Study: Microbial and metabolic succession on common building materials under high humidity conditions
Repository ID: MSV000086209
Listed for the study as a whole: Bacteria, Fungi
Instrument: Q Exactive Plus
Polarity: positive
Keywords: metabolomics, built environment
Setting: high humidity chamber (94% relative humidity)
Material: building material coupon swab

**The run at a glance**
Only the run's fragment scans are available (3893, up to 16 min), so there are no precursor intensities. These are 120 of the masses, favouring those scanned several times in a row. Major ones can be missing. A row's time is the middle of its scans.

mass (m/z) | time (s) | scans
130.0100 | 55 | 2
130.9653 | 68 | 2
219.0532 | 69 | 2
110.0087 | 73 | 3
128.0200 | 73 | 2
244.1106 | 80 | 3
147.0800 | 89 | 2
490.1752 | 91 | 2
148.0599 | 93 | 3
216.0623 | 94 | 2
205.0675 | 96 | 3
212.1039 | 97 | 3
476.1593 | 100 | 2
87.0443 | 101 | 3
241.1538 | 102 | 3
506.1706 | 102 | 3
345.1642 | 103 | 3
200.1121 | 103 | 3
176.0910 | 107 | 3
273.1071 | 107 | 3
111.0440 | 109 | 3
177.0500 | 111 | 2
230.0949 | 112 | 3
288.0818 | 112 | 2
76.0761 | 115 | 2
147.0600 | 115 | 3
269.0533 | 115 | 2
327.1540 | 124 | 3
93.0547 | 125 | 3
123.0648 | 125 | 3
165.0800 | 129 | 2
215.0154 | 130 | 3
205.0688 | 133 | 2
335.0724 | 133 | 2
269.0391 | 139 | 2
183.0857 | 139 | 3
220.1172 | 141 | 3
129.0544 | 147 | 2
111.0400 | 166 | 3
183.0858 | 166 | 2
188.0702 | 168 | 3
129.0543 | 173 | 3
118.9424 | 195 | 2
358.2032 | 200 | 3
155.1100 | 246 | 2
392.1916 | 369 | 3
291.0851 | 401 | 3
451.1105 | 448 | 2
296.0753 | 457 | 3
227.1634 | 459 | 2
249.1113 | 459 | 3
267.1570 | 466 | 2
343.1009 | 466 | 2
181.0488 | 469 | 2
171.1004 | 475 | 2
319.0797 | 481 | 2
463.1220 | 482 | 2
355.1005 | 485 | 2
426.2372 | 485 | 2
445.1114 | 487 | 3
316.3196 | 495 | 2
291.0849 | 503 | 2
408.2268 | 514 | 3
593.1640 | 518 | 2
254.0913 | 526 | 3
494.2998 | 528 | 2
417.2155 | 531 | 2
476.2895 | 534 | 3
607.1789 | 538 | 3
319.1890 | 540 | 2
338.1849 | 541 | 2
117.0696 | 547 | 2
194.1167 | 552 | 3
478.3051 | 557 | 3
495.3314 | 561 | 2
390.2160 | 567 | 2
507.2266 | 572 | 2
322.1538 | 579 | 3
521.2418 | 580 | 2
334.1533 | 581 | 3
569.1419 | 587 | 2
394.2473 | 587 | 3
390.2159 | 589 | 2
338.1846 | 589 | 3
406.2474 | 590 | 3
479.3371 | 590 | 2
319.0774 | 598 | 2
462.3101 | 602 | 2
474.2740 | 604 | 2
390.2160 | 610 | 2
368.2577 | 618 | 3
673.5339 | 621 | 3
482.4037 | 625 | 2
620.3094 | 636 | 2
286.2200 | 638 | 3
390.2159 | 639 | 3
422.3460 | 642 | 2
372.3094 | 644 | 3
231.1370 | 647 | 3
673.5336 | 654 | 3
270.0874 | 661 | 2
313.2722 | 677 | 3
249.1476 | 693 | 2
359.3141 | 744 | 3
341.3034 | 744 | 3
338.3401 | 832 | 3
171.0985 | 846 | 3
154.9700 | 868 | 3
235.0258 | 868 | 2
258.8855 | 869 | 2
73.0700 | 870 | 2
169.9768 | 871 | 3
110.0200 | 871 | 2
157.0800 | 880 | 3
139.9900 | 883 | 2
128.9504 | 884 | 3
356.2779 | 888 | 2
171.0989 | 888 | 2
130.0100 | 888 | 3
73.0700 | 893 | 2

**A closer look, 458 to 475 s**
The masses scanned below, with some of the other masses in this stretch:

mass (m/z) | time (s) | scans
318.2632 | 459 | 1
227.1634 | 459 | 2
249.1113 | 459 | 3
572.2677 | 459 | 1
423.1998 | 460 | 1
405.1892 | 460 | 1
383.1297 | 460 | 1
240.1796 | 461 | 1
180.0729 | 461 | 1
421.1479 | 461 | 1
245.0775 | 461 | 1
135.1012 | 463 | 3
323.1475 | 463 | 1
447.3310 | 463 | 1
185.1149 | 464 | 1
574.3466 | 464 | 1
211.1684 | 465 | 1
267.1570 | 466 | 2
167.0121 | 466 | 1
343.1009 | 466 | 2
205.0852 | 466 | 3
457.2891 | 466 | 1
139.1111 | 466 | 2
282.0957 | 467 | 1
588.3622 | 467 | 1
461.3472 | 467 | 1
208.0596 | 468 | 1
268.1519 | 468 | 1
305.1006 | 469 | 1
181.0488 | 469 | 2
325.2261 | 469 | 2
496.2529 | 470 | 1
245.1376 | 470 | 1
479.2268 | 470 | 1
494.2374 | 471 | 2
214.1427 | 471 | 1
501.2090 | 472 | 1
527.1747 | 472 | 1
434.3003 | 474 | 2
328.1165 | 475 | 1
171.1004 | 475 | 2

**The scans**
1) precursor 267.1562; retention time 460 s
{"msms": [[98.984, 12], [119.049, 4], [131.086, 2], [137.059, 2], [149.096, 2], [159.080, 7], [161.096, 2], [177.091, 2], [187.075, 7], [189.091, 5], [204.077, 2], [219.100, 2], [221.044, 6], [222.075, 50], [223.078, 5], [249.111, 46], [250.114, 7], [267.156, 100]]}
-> Best ion formula, uncertain: C13H24NaO4+. Another ion of the same compound would help confirm this.

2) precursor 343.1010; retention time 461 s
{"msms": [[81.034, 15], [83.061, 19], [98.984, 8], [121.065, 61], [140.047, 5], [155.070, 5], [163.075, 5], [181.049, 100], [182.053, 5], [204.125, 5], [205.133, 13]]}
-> Mass differences fit C6H10O5 to 181.049. Fragments: 181.049 C9H9O4+, 121.065 C8H9O+, 81.034 C5H5O+. Best ion formula, uncertain: C15H19O9+. (p = 0.81).
Possible structures for C15H20O10 [M+H-H2O]+ (probability): COc1cc(C(=O)OCC2OC(O)C(O)C(O)C2O)cc(OC)c1O 0.21; Benzoic acid + 1O, 2MeO, O-Hex, COc1cc(C(=O)OC2OC(CO)C(O)C(O)C2O)cc(OC)c1O 0.04; COc1cc(C(=O)OCC(O)C(O)C(O)C(O)C=O)cc(OC)c1O (in silico) 0.03; none of these 0.72

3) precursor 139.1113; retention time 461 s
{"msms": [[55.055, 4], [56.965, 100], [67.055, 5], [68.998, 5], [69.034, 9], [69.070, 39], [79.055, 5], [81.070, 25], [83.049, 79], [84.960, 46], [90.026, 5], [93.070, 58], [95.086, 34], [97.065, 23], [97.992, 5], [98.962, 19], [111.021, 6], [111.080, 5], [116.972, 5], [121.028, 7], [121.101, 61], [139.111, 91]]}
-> Mass differences fit H2O to 121.101, C3H6 to 97.065, C2H6O to 93.070, C4H8 to 83.049. Fragment formulas: 121.101 C9H13+, 95.086 C7H11+, 93.070 C7H9+, 83.049 C5H7O+, 81.070 C6H9+, 69.070 C5H9+. The ion is C9H15O+. (p = 1.00)

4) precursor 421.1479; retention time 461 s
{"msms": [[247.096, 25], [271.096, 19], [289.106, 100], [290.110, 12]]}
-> Assigned ions: 289.106 C16H17O5+, 271.096 C16H15O4+, 247.096 C14H15O4+. C21H25O9+; most likely C21H24O9 as [M+H]+. No structure assigned. (p = 0.92)

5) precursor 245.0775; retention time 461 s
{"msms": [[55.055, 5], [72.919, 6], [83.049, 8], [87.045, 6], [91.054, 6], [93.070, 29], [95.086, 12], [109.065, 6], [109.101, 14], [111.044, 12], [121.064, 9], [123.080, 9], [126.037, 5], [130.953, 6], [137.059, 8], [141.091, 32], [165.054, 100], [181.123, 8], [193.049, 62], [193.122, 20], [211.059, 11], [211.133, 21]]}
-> C12H14NaO4+; most likely C12H14O4 as [M+Na]+. No structure assigned. A better scan would help confirm this. (p = 0.80).
Possible structures for C12H14O4 [M+Na]+ (probability): dimecrotic acid, COc1ccc(C(C)=CC(=O)O)c(OC)c1 0.24; 4-(4-ethoxyphenyl)-4-oxobutanoic acid, CCOc1ccc(C(=O)CCC(=O)O)cc1 0.04; none of these 0.72

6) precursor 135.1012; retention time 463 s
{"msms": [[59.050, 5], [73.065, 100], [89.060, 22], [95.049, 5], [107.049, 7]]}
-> Mass differences fit C2H6O to 89.060. Fragments: 89.060 C4H9O2+, 73.065 C4H9O+. Likely 2-(2-Ethoxyethoxy)ethanol, CCOCCOCCO (C6H14O3, [M+H]+). (p = 0.80).
Possible structures for C6H14O3 [M+H]+ (probability): 2-(2-Ethoxyethoxy)ethanol, CCOCCOCCO 0.80; none of these 0.20

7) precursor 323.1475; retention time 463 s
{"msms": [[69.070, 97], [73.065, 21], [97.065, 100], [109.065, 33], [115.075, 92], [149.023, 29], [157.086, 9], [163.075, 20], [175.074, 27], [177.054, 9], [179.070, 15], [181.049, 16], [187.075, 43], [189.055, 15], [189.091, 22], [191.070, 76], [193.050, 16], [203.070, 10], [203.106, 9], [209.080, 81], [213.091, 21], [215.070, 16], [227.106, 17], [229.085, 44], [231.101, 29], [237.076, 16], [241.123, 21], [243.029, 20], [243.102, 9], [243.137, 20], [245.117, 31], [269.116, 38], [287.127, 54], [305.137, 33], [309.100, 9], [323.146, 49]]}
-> Fragments: 115.075 C6H11O2+, 97.065 C6H9O+, 69.070 C5H9+. C17H23O6+; most likely C17H22O6 as [M+H]+. No structure assigned. (p = 0.92).
Possible structures for C17H22O6 [M+H]+ (probability): 5'-hydroxy-asperentin-8-O-methylether, COc1cc(O)cc2c1C(=O)OC(CC1CCC(O)C(C)O1)C2 0.28; COc1cc(O)c2c(c1)CC(CC1CCC(O)C(C)O1)OC2=O (in silico) 0.05; none of these 0.67

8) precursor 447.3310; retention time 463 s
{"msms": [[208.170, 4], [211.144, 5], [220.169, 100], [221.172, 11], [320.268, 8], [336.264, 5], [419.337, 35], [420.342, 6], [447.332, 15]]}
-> Mass differences fit CO to 419.337. Candidate ion formulas, none certain: C25H43N4O3+ 0.52. If right, neutral C25H42N4O3, [M+H]+. Assuming C25H43N4O3+: assigned ions: 419.337 C24H43N4O2+, 336.264 C19H34N3O2+, 320.268 C19H34N3O+, 220.169 C14H22NO+. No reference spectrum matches.

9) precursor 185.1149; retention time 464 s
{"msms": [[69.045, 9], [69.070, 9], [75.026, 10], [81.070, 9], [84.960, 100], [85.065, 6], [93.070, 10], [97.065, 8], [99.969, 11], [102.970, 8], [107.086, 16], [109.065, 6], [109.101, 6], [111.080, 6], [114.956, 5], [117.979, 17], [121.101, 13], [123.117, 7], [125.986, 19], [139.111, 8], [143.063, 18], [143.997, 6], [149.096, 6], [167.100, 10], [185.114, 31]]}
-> Small ions: 111.080 C7H11O+, 109.065 C7H9O+. Formula: undetermined. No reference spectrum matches.

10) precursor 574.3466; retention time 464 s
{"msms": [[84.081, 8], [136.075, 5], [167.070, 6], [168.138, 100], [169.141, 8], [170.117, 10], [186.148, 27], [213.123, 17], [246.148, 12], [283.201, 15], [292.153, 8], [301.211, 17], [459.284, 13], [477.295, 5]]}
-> Assigned ions: 186.148 C10H20NO2+, 168.138 C10H18NO+. Best ion formula, uncertain: C31H48N3O7+. (p = 0.61).
Possible structures for C31H47N3O7 [M+H]+ (probability): Dolastatin D, CCC(C)C1NC(=O)C(Cc2ccccc2)OC(=O)C(C(C)C)N(C)C(=O)C(C(C)C)OC(=O)C(C)C(C)NC1=O 0.06; CCC(C)C1NC(=O)C(C(C)C)OC(=O)C(Cc2ccccc2)NC(=O)C(C(C)C)NC(=O)C(CC(C)C)OC1=O (in silico) 0.04; none of these 0.90

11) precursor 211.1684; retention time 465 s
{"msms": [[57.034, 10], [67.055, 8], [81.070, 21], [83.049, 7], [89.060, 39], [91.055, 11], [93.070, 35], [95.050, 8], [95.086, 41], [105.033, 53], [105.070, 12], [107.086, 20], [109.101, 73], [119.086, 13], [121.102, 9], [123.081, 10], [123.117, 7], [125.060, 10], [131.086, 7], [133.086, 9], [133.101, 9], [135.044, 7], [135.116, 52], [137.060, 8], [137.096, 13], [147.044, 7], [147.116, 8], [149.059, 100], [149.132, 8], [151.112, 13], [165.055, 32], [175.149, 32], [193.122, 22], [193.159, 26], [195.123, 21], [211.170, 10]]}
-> Mass differences fit H2O to 193.159, 2 H2O to 175.149. Assigned product ions: 135.116 C10H15+, 109.101 C8H13+. C13H23O2+; most likely C13H22O2 as [M+H]+. No structure assigned. (p = 0.93)

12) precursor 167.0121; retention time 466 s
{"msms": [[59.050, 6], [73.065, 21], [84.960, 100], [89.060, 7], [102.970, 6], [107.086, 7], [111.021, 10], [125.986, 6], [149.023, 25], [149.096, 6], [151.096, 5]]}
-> Likely inorganic or metal-containing ion. A better scan would help confirm this. (p = 0.78)

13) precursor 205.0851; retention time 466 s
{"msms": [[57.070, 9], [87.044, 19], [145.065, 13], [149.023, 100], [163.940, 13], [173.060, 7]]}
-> Mass differences fit C4H8 to 149.023, C2H4O2 to 145.065. Fragment formulas: 149.023 C8H5O3+, 145.065 C10H9O+, 87.044 C4H7O2+. Tentatively Monobutyl phthalate, CCCCOC(=O)c1ccccc1C(=O)O (C12H14O4, [M+H-H2O]+). (p = 0.65).
Possible structures for C12H14O4 [M+H-H2O]+ (probability): Monobutyl phthalate, CCCCOC(=O)c1ccccc1C(=O)O 0.65; none of these 0.35

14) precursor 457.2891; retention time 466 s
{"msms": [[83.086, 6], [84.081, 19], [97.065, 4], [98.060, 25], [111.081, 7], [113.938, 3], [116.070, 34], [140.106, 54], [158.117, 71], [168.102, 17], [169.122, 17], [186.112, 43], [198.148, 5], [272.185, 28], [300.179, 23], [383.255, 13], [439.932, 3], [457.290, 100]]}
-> Assigned product ions: 186.112 C9H16NO3+, 158.117 C8H16NO2+, 140.106 C8H14NO+. Best ion formula, uncertain: C23H41N2O7+. (p = 0.51).
Possible structures for C23H40N2O7 [M+H]+ (probability): CC1CCN(C(=O)CCOCCOCCOCCOCCN2C(=O)CC(C(C)C)C2=O)C1 0.34; none of these 0.66

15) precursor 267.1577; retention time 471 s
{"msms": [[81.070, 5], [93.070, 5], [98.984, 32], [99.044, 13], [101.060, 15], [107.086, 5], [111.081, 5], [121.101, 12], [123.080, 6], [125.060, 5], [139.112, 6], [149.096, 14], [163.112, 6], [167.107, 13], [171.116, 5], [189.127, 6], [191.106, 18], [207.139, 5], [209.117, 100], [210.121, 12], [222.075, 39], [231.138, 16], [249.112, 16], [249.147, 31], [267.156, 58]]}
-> Mass differences fit H2O to 249.147, 2 H2O to 231.138, C6H10O4 to 121.101. Small ions: 149.096 C10H13O+, 123.080 C8H11O+, 121.101 C9H13+, 101.060 C5H9O2+, 99.044 C5H7O2+. Formula: undetermined. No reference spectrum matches.

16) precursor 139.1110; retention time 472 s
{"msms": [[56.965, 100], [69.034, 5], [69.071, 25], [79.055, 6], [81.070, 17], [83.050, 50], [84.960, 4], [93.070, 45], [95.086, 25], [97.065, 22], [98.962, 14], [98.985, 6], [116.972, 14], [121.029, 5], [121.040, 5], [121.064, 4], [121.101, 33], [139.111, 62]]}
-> Mass differences fit H2O to 121.101, C3H6 to 97.065, C2H6O to 93.070, C4H8 to 83.050. Assigned product ions: 121.101 C9H13+, 93.070 C7H9+, 83.050 C5H7O+, 69.071 C5H9+. The ion is C9H15O+. (p = 0.92)

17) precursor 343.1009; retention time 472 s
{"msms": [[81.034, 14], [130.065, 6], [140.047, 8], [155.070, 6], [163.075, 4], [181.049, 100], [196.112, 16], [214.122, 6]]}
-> Mass differences fit C6H10O5 to 181.049. Assigned ions: 181.049 C9H9O4+, 163.075 C10H11O2+, 155.070 C8H11O3+, 81.034 C5H5O+. Tentatively COc1cc(C(=O)OCC2OC(O)C(O)C(O)C2O)cc(OC)c1O or a related isomer (C15H20O10, [M+H-H2O]+). (p = 0.56)

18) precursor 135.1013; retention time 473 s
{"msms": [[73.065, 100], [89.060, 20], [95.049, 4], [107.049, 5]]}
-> Mass differences fit C2H6O to 89.060. Fragments: 89.060 C4H9O2+, 73.065 C4H9O+. Likely 2-(2-Ethoxyethoxy)ethanol, CCOCCOCCO (C6H14O3, [M+H]+). (p = 0.80). Likely class: Organooxygen compounds.
Possible structures for C6H14O3 [M+H]+ (probability): 2-(2-Ethoxyethoxy)ethanol, CCOCCOCCO 0.80; none of these 0.20

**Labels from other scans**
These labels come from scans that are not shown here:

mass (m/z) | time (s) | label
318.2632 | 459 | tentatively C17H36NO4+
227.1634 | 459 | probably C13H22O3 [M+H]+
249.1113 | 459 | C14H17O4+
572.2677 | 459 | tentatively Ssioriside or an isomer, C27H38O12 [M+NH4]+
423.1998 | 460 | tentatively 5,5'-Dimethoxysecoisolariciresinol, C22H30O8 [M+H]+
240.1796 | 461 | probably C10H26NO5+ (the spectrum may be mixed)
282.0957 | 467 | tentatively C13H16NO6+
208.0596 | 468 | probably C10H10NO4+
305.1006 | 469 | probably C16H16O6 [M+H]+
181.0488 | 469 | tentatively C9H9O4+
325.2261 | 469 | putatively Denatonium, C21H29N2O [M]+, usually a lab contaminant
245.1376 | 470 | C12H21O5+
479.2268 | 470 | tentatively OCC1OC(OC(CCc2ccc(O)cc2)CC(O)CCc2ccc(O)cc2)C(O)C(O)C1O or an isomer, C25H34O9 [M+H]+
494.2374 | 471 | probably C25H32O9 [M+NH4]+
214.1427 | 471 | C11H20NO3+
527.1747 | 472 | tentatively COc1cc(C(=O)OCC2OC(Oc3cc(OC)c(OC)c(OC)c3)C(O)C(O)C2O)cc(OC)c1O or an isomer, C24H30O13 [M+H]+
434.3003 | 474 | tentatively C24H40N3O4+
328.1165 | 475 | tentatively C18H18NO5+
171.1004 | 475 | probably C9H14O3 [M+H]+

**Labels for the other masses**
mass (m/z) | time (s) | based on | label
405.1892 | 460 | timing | probably [M+H-H2O]+ of the molecule that gives 423.1998 (tentatively 5,5'-Dimethoxysecoisolariciresinol)
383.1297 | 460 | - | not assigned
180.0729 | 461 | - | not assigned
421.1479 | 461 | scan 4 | probably C21H24O9 [M+H]+
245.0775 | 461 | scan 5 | probably C12H14O4 [M+Na]+
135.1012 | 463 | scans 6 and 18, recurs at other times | likely 2-(2-Ethoxyethoxy)ethanol, C6H14O3 [M+H]+, usually a lab contaminant (perhaps background, or a peak's tail)
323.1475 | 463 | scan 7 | probably C17H22O6 [M+H]+
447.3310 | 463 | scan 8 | not assigned
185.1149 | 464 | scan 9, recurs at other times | not assigned (perhaps background, or a peak's tail)
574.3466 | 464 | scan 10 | tentatively C31H48N3O7+
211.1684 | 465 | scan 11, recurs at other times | probably C13H22O2 [M+H]+ (perhaps background, or a peak's tail)
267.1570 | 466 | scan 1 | tentatively C13H24NaO4+
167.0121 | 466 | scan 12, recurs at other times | probably an inorganic or metal-containing ion (perhaps background, or a peak's tail)
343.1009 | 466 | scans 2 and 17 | tentatively COc1cc(C(=O)OCC2OC(O)C(O)C(O)C2O)cc(OC)c1O or an isomer, C15H20O10 [M+H-H2O]+
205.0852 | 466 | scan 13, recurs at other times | tentatively Monobutyl phthalate, C12H14O4 [M+H-H2O]+, usually a lab contaminant (perhaps background, or a peak's tail)
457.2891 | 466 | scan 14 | tentatively C23H41N2O7+
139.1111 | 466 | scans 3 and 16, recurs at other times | C9H15O+ (perhaps background, or a peak's tail)
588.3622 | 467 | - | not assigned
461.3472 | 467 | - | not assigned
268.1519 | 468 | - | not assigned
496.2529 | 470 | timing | probably [M+NH4]+ of the molecule that gives 479.2268 (C25H34O9)
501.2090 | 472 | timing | probably [M+Na]+ of the molecule that gives 479.2268 (C25H34O9)

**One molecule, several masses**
- At 460 s, 2 masses probably come from one molecule, tentatively 5,5'-Dimethoxysecoisolariciresinol (C22H30O8): 423.1998 [M+H]+ and 405.1892 [M+H-H2O]+.
- At 470 s, 3 masses probably come from one molecule, tentatively OCC1OC(OC(CCc2ccc(O)cc2)CC(O)CCc2ccc(O)cc2)C(O)C(O)C1O or an isomer (C25H34O9): 479.2268 [M+H]+, 501.2090 [M+Na]+ and 496.2529 [M+NH4]+.